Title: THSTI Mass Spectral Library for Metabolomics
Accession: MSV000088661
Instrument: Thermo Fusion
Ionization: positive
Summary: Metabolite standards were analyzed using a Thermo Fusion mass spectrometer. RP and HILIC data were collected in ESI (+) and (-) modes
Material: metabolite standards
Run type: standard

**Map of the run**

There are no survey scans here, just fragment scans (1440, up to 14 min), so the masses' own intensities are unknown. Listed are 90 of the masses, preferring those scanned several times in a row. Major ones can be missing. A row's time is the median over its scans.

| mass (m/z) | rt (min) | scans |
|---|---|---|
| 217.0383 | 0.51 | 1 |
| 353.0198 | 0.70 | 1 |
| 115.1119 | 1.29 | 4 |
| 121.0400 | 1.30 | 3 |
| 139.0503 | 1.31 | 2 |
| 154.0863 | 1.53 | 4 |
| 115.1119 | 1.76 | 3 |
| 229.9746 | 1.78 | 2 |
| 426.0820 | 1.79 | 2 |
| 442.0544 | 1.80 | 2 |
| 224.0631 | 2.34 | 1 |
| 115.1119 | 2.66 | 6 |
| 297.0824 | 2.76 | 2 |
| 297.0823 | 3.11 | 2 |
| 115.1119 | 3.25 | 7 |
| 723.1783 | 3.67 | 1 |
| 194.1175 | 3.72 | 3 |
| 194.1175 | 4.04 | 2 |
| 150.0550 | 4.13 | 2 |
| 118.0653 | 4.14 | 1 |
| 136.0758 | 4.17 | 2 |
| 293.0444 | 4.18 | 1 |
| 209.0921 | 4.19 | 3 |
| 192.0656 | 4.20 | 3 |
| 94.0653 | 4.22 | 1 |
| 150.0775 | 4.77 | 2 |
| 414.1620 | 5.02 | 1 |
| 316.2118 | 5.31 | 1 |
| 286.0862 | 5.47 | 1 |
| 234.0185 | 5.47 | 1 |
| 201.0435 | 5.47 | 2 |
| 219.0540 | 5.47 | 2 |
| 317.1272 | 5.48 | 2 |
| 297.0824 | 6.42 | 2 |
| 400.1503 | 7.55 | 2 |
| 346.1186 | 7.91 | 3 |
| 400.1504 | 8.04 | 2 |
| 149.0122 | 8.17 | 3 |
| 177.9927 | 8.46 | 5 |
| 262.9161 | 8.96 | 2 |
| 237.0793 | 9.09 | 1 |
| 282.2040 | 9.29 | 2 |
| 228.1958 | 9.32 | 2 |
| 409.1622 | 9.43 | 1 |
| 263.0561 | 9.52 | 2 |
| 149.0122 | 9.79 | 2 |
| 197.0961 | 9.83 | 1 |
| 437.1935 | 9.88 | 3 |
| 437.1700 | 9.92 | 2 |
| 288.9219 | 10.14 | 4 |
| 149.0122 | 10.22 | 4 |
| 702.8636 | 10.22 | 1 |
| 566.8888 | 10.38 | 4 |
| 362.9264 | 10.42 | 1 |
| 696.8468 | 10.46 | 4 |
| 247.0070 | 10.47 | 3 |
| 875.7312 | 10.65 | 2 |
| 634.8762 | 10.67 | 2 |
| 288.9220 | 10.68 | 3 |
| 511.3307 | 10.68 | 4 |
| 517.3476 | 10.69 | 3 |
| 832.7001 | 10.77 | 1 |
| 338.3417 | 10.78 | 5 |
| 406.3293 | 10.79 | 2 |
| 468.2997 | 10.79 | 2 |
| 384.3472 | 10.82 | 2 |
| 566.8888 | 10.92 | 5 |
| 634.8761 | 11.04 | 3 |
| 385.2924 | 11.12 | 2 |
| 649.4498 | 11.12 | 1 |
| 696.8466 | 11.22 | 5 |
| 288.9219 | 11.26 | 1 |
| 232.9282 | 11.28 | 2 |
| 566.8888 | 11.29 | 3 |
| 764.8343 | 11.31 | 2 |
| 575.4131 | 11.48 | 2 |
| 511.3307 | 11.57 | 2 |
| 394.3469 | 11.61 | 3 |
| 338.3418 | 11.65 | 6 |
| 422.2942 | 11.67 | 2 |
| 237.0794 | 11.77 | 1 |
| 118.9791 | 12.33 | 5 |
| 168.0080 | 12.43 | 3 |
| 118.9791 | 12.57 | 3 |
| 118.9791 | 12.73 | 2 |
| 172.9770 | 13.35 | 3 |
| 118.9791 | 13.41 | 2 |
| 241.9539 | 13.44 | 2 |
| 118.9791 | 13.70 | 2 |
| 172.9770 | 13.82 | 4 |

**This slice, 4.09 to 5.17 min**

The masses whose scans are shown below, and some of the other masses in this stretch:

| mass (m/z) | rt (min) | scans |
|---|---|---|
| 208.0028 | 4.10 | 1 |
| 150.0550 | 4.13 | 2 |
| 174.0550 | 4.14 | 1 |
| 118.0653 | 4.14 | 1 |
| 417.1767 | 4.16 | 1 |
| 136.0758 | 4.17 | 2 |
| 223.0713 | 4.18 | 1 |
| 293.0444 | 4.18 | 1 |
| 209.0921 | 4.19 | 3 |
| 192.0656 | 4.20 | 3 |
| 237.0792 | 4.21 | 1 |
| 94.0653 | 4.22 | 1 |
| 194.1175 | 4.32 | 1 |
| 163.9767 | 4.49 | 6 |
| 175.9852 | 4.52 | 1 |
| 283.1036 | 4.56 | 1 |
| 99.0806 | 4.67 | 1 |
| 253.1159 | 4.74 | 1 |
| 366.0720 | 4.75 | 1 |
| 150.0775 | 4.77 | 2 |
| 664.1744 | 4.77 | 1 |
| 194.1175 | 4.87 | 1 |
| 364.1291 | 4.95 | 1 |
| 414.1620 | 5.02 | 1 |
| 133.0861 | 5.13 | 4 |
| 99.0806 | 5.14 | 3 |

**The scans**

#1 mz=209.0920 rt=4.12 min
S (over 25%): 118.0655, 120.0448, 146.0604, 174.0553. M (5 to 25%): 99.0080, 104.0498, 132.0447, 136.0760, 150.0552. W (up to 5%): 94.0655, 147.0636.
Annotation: Putatively Kynurenine (C10H12N2O3, [M+H]+): Nc1ccccc1C(=O)CC(N)C(=O)O.
Fragment ions: 174.0553 = C10H8NO2+ (H2O + NH3 lost) | 150.0552 = C8H8NO2+ (C2H5NO lost) | 146.0604 = C9H8NO+ (CH5NO2 lost) | 136.0760 = C8H10NO+ (piece *CC(=O)c1ccccc1N) | 132.0447 = C8H6NO+ (C2H7NO2 lost) | 120.0448 = C7H6NO+ (piece *C(=O)c1ccccc1N) | 118.0655 = C8H8N+ (C2H5NO3 lost) | 104.0498 = C7H6N+ | 99.0080 = C4H3O3+ | 94.0655 = C6H8N+ (piece *c1ccccc1N)

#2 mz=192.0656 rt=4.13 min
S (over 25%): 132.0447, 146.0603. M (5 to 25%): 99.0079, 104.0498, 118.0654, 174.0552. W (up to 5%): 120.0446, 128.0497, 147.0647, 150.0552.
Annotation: Ion formula C10H10NO3+; adduct and structure open.
Fragment ions: 174.0552 = C10H8NO2+ (H2O lost) | 146.0603 = C9H8NO+ (CH2O2 lost) | 132.0447 = C8H6NO+ (C2H4O2 lost) | 120.0446 = C7H6NO+ (C3H4O2 lost) | 118.0654 = C8H8N+ (C2H2O3 lost) | 104.0498 = C7H6N+ (C3H4O3 lost) | 99.0079 = C4H3O3+ (C6H7N lost)

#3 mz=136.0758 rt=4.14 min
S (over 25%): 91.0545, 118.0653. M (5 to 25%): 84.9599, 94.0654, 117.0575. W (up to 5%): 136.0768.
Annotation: Ion formula C8H10NO+; adduct and structure open. Likely class: Organooxygen compounds. Possibly formed in the source.
Fragment ions: 136.0768 = C8H10NO+ precursor | 118.0653 = C8H8N+ (H2O lost) | 117.0575 = C8H7N+• | 94.0654 = C6H8N+ (C2H2O lost) | 91.0545 = C7H7+ (CH3NO lost)

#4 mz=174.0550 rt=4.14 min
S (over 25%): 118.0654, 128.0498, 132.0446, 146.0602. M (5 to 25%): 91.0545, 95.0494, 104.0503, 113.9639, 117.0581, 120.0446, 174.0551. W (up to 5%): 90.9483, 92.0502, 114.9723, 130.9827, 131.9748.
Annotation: Ion formula C10H8NO2+; adduct and structure open. Possibly formed in the source.
Fragment ions: 174.0551 = C10H8NO2+ precursor | 146.0602 = C9H8NO+ (CO lost) | 132.0446 = C8H6NO+ (C2H2O lost) | 128.0498 = C9H6N+ (CH2O2 lost) | 120.0446 = C7H6NO+ (C3H2O lost) | 118.0654 = C8H8N+ (C2O2 lost) | 104.0503 = C7H6N+ (C3H2O2 lost) | 92.0502 = C6H6N+ (C4H2O2 lost) | 91.0545 = C7H7+ (C3HNO2 lost)

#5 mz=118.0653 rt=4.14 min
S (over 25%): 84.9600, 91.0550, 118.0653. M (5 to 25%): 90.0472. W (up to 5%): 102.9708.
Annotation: Ion formula C8H8N+; adduct and structure open.
Fragment ions: 118.0653 = C8H8N+ precursor | 91.0550 = C7H7+ (HCN lost)

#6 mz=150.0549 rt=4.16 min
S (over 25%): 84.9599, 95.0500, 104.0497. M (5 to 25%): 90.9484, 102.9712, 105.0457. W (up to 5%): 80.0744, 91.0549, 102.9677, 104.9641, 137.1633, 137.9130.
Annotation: Ion formula C8H8NO2+; adduct and structure open.
Fragment ions: 104.0497 = C7H6N+ (CH2O2 lost) | 95.0500 = C6H7O+ (C2HNO lost)
Structure candidates for C8H7NO2 [M+H]+, most likely first: 3H-indole-2,3-diol, OC1=Nc2ccccc2C1O 5% | 2-imino-2-phenylacetic acid, N=C(C(=O)O)c1ccccc1 4% | 2-phenyliminoacetic acid, O=C(O)C=Nc1ccccc1 3% | something else 88%

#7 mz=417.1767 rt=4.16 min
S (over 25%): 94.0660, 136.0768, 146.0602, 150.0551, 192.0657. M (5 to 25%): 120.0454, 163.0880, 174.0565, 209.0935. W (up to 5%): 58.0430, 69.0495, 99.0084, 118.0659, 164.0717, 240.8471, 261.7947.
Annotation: Elutes with scan 1, and the two masses fit one molecule, C10H12N2O3, as [M+H]+ there and [2M+H]+ here. That would make the ion C20H25N4O6+.
Fragment ions: 209.0935 = C10H13N2O3+ | 192.0657 = C10H10NO3+ | 163.0880 = C9H11N2O+ | 150.0551 = C8H8NO2+ | 146.0602 = C9H8NO+ | 136.0768 = C8H10NO+ | 120.0454 = C7H6NO+ | 99.0084 = C4H3O3+ | 94.0660 = C6H8N+

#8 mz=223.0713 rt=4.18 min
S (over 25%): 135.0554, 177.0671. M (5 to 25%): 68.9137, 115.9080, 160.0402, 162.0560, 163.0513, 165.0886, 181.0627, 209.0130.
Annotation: C10H11N2O4+; most likely C10H10N2O4 as [M+H]+. No structure assigned.
Fragment ions: 177.0671 = C9H9N2O2+ (CH2O2 lost) | 163.0513 = C8H7N2O2+ (C2H4O2 lost) | 162.0560 = C9H8NO2+ (CH3NO2 lost) | 160.0402 = C9H6NO2+ (CH5NO2 lost) | 135.0554 = C7H7N2O+ (C3H4O3 lost)

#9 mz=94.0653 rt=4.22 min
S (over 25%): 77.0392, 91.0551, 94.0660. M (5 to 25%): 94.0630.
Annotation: Ion formula C6H8N+; adduct and structure open. Possibly formed in the source.

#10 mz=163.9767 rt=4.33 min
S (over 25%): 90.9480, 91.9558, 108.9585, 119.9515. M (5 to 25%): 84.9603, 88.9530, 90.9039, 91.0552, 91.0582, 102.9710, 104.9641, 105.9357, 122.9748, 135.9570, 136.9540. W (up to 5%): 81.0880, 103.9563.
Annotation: Reads as inorganic or metal-containing ion.

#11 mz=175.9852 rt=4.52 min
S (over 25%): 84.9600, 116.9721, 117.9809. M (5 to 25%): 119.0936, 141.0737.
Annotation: Reads as inorganic or metal-containing ion.

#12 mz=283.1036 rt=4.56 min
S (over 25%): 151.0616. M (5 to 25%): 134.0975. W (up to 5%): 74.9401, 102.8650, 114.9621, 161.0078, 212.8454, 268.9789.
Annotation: Best ion formula, uncertain: C11H15N4O5+.
Fragment ions: 151.0616 = C6H7N4O+ | 134.0975 = C9H12N+
Structure candidates for C11H14N4O5 [M+H]+, most likely first: 1-Methylinosine, Cn1cnc2c(ncn2C2OC(CO)C(O)C2O)c1=O 20% | COC1OC(n2ccc3c(=O)[nH]c(N)nc32)C(O)C1O 4% | something else 76%

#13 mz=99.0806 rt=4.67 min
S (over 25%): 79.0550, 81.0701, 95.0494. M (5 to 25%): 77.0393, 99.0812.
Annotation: C6H11O+; most likely C6H10O as [M+H]+. No structure assigned.

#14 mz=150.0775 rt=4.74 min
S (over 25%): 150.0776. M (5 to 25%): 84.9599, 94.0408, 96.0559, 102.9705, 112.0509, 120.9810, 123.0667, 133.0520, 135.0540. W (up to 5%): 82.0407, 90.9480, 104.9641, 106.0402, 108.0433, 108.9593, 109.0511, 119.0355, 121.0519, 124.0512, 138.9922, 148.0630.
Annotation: C6H8N5+; most likely C6H7N5 as [M+H]+. No structure assigned. Likely class: Imidazopyrimidines.
Fragment ions: 150.0776 = C6H8N5+ precursor | 135.0540 = C5H5N5+• | 133.0520 = C6H5N4+ (NH3 lost) | 123.0667 = C5H7N4+ (HCN lost) | 121.0519 = C5H5N4+ (CH3N lost) | 119.0355 = C5H3N4+ (CH5N lost) | 109.0511 = C4H5N4+ (C2H3N lost) | 108.0433 = C4H4N4+• | 106.0402 = C5H4N3+ (CH4N2 lost) | 96.0559 = C4H6N3+ (C2H2N2 lost) | 94.0408 = C4H4N3+ (C2H4N2 lost) | 82.0407 = C3H4N3+ (C3H4N2 lost)
Structure candidates for C6H7N5 [M+H]+, most likely first: CNc1ncnc2nc[nH]c12 12% | something else 88%

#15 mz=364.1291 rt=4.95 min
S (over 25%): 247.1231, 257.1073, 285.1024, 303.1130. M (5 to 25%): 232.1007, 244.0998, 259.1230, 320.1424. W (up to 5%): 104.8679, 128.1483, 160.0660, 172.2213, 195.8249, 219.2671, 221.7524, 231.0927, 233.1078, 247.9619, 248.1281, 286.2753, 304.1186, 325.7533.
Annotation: Candidate ion formulas, none certain: C20H18N3O4+ 0.78. Top candidate: [M+H]+ of C20H17N3O4. Under C20H18N3O4+: assigned ions: 303.1130 C19H15N2O2+, 285.1024 C19H13N2O+, 259.1230 C18H15N2+, 257.1073 C18H13N2+, 247.1231 C17H15N2+.

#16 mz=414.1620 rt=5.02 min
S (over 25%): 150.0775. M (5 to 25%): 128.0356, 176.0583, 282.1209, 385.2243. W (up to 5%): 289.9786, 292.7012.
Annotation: Best ion formula, uncertain: C16H24N5O8+. Likely class: Purine nucleosides.
Fragment ions: 282.1209 = C11H16N5O4+ | 150.0775 = C6H8N5+
Structure candidates for C16H23N5O8 [M+H]+, most likely first: CNc1ncnc2c1ncn2C1OC(COC2OC(CO)C(O)C2O)C(O)C1O 20% | something else 80%

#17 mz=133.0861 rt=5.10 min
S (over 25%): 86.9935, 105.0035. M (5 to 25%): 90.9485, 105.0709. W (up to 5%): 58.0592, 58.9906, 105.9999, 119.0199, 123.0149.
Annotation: Best ion formula, uncertain: C6H13O3+. Much of the strong signal is not assigned to this ion.

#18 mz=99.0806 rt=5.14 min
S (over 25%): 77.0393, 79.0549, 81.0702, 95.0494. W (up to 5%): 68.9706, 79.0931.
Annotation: C6H11O+; most likely C6H10O as [M+H]+. No structure assigned.

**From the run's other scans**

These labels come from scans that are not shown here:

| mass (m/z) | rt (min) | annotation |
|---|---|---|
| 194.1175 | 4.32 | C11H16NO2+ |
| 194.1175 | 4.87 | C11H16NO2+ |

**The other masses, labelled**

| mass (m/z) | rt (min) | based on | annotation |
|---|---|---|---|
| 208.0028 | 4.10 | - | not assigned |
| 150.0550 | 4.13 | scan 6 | C8H8NO2+ |
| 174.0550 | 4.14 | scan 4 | C10H8NO2+ |
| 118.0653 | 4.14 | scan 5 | C8H8N+ |
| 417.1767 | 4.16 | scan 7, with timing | probably [2M+H]+ of the molecule that gives 209.0921 (putatively Kynurenine) |
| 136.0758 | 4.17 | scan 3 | C8H10NO+ |
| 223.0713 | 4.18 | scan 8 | probably C10H10N2O4 [M+H]+ |
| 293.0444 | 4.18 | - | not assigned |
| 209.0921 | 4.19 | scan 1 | putatively Kynurenine, C10H12N2O3 [M+H]+ |
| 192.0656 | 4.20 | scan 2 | C10H10NO3+ |
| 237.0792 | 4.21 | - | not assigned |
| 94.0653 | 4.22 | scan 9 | probably C6H8N+ |
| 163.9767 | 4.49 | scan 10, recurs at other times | probably an inorganic or metal-containing ion (perhaps background, or a peak's tail) |
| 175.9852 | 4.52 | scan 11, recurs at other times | probably an inorganic or metal-containing ion (perhaps background, or a peak's tail) |
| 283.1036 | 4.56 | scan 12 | tentatively C11H15N4O5+ |
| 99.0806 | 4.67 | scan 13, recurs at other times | probably C6H10O [M+H]+ (perhaps background, or a peak's tail) |
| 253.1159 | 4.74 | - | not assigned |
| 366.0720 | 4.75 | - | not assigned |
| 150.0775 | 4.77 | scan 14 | probably C6H7N5 [M+H]+ |
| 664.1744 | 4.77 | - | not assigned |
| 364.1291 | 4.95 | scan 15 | not assigned |
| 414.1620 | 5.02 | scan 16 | tentatively C16H24N5O8+ |
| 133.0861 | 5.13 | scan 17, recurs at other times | tentatively C6H13O3+ (the spectrum may be mixed) (perhaps background, or a peak's tail) |
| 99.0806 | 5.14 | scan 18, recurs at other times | probably C6H10O [M+H]+ (perhaps background, or a peak's tail) |

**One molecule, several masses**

- At 4.19 min, 2 masses probably come from one molecule, putatively Kynurenine (C10H12N2O3): 209.0921 [M+H]+ and 417.1767 [2M+H]+.